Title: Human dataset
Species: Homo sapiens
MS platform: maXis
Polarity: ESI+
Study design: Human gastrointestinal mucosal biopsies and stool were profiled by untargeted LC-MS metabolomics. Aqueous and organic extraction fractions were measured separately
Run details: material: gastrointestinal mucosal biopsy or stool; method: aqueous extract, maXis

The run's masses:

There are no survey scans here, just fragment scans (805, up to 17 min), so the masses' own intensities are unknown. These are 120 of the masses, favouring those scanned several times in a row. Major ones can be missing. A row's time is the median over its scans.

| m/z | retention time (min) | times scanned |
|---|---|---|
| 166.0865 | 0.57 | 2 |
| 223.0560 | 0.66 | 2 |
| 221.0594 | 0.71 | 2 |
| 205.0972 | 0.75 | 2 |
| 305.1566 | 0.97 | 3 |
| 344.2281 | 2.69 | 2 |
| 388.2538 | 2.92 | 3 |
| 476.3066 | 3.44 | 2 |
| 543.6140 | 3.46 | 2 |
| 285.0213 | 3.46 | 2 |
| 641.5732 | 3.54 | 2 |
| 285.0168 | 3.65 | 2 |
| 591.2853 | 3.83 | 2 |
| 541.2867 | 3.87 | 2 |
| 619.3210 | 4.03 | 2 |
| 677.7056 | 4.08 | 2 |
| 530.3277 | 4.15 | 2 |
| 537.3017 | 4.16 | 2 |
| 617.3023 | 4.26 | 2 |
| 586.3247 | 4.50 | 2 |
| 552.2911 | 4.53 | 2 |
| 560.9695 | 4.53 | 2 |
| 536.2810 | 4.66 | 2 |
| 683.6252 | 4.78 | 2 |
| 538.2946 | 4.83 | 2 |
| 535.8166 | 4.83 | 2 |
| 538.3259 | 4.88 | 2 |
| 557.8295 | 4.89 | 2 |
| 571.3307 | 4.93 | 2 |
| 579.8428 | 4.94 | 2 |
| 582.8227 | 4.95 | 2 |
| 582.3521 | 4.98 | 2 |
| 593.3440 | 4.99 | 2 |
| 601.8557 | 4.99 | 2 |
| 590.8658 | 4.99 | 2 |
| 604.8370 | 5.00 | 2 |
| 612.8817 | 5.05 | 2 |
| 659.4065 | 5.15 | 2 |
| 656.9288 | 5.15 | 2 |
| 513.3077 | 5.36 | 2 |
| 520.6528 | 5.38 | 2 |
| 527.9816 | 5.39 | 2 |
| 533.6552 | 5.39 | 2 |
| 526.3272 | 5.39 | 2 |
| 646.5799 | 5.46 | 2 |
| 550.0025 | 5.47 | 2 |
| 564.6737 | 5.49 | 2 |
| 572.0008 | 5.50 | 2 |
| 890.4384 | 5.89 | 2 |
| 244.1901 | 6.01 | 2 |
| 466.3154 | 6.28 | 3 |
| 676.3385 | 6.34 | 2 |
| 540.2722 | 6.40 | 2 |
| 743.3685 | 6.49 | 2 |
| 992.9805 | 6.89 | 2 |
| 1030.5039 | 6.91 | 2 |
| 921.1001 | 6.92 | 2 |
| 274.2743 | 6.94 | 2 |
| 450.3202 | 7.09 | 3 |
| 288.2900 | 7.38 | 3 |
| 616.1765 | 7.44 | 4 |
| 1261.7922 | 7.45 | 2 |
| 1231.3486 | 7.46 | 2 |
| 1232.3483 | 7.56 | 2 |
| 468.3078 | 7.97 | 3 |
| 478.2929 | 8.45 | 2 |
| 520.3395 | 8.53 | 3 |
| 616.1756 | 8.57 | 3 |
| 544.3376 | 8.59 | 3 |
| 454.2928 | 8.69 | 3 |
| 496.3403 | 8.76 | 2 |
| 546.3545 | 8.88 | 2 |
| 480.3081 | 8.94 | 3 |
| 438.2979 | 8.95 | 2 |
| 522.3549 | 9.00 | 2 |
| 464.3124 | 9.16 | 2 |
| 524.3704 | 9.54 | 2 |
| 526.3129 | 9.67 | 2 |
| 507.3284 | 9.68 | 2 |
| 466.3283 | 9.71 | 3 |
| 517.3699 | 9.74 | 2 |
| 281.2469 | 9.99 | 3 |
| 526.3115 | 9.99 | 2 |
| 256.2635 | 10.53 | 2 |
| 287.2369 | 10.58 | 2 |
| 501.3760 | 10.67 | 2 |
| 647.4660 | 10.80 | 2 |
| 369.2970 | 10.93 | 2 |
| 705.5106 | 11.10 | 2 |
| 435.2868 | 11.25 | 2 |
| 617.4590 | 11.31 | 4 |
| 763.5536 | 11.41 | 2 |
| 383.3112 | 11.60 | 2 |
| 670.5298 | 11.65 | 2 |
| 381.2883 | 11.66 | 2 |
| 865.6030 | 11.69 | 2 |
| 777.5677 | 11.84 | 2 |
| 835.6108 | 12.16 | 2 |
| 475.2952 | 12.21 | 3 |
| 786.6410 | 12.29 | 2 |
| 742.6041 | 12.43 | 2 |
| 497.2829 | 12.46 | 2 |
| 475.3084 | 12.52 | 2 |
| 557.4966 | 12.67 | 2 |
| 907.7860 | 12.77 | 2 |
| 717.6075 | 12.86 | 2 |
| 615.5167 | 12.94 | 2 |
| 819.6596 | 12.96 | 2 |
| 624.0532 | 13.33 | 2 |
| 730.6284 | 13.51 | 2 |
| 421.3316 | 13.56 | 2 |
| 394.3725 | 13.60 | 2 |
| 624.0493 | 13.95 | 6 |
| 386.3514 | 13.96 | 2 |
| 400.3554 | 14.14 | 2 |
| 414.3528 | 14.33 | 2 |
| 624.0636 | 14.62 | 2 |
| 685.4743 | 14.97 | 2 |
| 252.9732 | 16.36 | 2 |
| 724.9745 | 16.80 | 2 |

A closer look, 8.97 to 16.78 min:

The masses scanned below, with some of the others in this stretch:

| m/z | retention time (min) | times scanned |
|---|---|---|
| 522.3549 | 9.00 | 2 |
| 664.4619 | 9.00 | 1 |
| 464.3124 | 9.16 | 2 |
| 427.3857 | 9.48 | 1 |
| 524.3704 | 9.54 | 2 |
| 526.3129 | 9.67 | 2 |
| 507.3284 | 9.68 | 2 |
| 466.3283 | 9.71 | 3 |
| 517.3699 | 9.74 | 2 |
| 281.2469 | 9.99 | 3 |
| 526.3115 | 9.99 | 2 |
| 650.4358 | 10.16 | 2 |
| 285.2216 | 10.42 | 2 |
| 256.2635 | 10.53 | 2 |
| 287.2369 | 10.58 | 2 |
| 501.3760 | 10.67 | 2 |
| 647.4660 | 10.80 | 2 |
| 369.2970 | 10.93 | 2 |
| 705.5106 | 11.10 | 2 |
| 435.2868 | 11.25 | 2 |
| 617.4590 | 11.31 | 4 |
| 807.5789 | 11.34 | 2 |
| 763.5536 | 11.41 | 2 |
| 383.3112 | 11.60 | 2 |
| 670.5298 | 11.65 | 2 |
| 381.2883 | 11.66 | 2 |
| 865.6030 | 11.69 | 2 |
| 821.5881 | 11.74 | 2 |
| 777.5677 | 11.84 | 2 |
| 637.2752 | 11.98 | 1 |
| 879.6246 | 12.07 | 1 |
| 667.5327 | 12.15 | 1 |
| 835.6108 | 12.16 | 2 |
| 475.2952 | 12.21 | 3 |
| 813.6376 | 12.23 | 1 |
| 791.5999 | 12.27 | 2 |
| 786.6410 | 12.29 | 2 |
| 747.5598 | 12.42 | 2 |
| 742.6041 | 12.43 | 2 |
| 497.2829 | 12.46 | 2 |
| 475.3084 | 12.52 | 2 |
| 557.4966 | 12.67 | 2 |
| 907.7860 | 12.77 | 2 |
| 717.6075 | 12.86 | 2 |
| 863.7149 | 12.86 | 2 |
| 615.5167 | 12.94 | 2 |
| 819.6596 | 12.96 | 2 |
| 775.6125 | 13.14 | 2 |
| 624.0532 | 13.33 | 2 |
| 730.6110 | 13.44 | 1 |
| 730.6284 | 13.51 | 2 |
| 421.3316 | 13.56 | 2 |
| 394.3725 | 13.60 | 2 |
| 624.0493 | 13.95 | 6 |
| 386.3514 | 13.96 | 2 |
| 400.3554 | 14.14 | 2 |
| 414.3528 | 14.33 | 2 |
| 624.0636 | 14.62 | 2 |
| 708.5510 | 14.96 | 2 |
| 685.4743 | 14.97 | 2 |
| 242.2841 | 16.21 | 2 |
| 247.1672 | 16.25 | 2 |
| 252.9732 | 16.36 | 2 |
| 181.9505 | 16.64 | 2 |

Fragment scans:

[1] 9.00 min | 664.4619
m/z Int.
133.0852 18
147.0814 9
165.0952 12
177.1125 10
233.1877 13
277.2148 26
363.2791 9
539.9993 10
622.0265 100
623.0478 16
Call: Tentative composition C34H66NO11+. Much of the strong signal is not assigned to this ion.

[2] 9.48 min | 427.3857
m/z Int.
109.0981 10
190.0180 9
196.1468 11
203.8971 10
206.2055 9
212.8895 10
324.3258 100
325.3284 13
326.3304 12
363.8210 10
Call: Ranked ion formulas (unconfirmed): C25H51N2O3+ 0.10.

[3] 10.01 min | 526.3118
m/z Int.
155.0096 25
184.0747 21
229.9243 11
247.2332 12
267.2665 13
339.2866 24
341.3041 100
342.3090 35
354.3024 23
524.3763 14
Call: Probably LPS 18:0, C24H48NO9P, as [M+H]+. (p = 0.76).
Peaks:
  341.3041 C21H41O3+
  339.2866 C21H39O3+
  267.2665 C18H35O+
  184.0747 C12H10NO+
  155.0096 C3H8O5P+

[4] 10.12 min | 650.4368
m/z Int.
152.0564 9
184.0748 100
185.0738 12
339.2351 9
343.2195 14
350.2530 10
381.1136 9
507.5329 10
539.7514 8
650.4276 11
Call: Probably PC 25:1;O, C33H64NO9P, as [M+H]+. (p = 0.76).
Peaks:
  350.2530 C17H36NO6+
  184.0748 C12H10NO+

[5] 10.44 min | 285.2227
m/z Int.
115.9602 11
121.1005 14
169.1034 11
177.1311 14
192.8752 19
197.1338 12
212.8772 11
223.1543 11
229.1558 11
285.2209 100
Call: Tentative composition C20H29O+. A better scan would help confirm this.

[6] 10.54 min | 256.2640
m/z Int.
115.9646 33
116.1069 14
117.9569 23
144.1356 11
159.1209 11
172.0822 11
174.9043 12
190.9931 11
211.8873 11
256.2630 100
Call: Tentative composition C16H34NO+. A better scan would help confirm this. Much of the strong signal is not assigned to this ion.

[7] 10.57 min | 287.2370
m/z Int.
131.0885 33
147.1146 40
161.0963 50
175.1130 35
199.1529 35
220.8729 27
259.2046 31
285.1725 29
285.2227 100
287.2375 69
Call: The ion is C20H31O+.

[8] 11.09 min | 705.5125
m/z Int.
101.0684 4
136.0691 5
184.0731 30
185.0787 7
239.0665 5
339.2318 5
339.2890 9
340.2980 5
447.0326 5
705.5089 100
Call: Unknown.

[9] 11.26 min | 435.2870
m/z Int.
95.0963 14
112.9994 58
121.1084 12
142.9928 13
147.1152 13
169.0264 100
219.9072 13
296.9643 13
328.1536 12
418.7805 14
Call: Tentative composition C22H44O6P+. A better scan would help confirm this. Much of the strong signal is not assigned to this ion.

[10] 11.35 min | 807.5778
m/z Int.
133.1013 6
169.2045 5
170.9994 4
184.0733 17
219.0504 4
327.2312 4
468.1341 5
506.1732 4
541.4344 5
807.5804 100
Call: By mass alone: 133.1013 C10H13+.

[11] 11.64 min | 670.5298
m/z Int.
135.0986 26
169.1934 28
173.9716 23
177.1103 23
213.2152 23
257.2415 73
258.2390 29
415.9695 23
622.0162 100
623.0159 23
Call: By mass alone: 169.1934 C12H25+.

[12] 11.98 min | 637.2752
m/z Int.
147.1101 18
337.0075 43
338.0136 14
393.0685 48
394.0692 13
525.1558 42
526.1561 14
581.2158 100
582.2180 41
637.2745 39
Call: Losses from the precursor: C4H8 to 581.2158.

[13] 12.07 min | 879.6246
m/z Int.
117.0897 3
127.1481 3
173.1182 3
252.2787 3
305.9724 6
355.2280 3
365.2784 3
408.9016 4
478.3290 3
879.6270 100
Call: Tentative composition C46H88NO14+. The selected precursor is its M+1 isotope peak.

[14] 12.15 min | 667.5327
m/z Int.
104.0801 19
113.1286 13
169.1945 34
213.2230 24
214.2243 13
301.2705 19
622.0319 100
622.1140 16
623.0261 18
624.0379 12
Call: By mass alone: 169.1945 C12H25+.

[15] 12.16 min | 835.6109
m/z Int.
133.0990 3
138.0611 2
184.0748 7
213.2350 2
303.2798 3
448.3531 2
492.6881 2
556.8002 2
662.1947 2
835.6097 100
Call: Tentative composition C44H88N2O10P+. This ion alone may not settle the call.

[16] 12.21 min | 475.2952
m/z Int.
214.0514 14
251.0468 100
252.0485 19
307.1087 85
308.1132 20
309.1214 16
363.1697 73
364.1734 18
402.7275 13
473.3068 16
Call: Tentative composition C28H44O4P+. A better scan would help confirm this. (p = 0.67).
Peaks:
  363.1697 C20H28O4P+
  307.1087 C16H20O4P+
Structure candidates for C28H43O4P [M+H]+, most likely first:
  CC(C)(C)CC(C)(C)c1ccc(OP(=O)(O)Oc2ccc(C(C)(C)CC(C)(C)C)cc2)cc1 (0.19)
  bis(2,4-ditert-butylphenyl) hydrogen phosphate, CC(C)(C)c1ccc(OP(=O)(O)Oc2ccc(C(C)(C)C)cc2C(C)(C)C)c(C(C)(C)C)c1 (0.06)
  bis(4-tert-butylphenyl) 2-ethylhexyl phosphate, CCCCC(CC)COP(=O)(Oc1ccc(C(C)(C)C)cc1)Oc1ccc(C(C)(C)C)cc1 (0.05)
  bis(4-octylphenyl) hydrogen phosphate, CCCCCCCCc1ccc(OP(=O)(O)Oc2ccc(CCCCCCCC)cc2)cc1 (0.04)
  something else (0.66)

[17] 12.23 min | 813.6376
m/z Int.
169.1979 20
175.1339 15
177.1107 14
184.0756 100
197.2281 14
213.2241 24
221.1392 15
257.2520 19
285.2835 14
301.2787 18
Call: Unknown.

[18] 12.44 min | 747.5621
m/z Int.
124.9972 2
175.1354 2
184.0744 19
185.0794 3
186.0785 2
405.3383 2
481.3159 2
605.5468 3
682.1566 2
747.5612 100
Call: Likely formula C40H76NO8P ([M+NH4]+, ion C40H80N2O8P+). (p = 0.76).
Peaks:
  747.5612 C40H80N2O8P+ precursor
  124.9972 C4HN2O3+

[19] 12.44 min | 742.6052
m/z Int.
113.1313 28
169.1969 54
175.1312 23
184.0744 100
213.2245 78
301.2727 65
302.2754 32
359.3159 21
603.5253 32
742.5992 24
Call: By mass alone: 113.1313 C8H17+.

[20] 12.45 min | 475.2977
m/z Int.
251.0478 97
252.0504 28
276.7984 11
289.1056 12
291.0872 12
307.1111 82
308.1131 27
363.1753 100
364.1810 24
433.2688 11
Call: Tentative composition C28H44O4P+. A better scan would help confirm this.

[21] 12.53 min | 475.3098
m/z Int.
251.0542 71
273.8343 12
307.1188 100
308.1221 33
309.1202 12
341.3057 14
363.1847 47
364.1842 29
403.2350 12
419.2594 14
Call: Tentative composition C34H39N2+. Much of the strong signal is not assigned to this ion.

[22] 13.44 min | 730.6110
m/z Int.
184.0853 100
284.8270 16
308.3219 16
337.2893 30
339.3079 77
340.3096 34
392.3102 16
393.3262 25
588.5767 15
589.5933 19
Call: Losses from the precursor: C2H8NO4P to 589.5933.

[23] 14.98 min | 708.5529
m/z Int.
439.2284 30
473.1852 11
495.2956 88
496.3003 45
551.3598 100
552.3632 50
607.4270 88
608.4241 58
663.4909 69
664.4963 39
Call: Ranked ion formulas (unconfirmed): C38H79NO8P+ 0.40. Losses from the precursor: C2H7N to 663.4909.

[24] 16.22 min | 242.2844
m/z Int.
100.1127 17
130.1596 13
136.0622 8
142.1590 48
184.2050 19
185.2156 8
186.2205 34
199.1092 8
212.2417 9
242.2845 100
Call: The ion is C16H36N+.

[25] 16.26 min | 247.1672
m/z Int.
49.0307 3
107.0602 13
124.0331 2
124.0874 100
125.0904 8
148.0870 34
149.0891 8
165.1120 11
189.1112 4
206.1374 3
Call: Tentative composition C16H23O2+. A better scan would help confirm this. (p = 0.80)

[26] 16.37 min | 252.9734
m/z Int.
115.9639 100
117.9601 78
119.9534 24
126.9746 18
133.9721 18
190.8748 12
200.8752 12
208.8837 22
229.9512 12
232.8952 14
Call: Reads as inorganic or metal-containing ion. A better scan would help confirm this. (p = 0.78)

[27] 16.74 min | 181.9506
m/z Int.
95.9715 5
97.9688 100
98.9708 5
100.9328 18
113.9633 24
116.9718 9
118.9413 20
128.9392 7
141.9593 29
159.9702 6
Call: Reads as inorganic or metal-containing ion. (p = 0.80)

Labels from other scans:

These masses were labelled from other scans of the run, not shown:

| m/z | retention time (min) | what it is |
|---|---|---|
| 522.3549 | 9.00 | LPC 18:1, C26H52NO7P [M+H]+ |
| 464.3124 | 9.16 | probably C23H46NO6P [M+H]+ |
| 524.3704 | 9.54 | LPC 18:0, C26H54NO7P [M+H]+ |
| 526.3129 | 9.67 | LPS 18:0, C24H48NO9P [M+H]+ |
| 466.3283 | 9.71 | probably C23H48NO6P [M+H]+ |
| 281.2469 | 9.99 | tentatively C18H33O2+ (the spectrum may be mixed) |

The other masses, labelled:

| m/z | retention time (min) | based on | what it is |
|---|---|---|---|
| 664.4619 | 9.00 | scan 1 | tentatively C34H66NO11+ (the spectrum may be mixed) |
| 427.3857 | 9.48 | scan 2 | unknown |
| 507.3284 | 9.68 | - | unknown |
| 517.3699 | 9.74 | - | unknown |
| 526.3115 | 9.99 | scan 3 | likely LPS 18:0, C24H48NO9P [M+H]+ |
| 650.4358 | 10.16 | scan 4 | likely PC 25:1;O, C33H64NO9P [M+H]+ |
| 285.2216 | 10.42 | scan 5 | tentatively C20H29O+ |
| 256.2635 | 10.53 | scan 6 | tentatively C16H34NO+ (the spectrum may be mixed) |
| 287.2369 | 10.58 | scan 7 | probably C20H31O+ |
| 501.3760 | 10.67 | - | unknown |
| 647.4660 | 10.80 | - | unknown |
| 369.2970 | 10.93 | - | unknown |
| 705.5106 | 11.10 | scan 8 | unknown |
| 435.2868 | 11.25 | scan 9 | tentatively C22H44O6P+ (the spectrum may be mixed) |
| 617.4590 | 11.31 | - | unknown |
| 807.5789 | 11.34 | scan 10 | unknown |
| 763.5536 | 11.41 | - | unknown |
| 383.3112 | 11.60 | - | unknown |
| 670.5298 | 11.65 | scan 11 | unknown |
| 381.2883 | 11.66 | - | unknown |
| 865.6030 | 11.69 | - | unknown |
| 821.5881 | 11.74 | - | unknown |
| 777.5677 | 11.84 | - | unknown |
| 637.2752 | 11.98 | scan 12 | unknown |
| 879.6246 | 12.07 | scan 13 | perhaps an isotope peak of C46H88NO14+ |
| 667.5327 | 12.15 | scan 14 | unknown |
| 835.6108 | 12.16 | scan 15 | tentatively C44H88N2O10P+ |
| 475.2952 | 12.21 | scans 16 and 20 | tentatively C28H44O4P+ |
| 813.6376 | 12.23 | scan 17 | unknown |
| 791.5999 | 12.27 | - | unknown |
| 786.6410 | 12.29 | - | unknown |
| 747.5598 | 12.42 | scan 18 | probably C40H76NO8P [M+NH4]+ |
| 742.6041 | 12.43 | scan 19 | unknown |
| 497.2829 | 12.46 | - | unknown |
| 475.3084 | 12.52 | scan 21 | tentatively C34H39N2+ (the spectrum may be mixed) |
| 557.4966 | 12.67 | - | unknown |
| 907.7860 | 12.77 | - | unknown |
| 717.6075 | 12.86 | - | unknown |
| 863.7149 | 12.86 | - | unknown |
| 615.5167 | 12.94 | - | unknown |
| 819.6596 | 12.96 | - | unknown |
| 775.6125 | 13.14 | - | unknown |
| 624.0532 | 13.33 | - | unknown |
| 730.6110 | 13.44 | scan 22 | unknown |
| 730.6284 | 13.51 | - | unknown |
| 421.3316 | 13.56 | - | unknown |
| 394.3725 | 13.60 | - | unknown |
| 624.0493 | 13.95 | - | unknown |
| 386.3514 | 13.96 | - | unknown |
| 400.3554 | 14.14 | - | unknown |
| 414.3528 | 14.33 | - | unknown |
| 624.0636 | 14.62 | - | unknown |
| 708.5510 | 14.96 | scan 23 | unknown |
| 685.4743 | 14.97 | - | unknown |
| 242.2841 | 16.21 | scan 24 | probably C16H36N+ |
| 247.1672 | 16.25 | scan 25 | tentatively C16H23O2+ |
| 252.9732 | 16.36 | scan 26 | probably an inorganic or metal-containing ion |
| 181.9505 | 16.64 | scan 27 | probably an inorganic or metal-containing ion |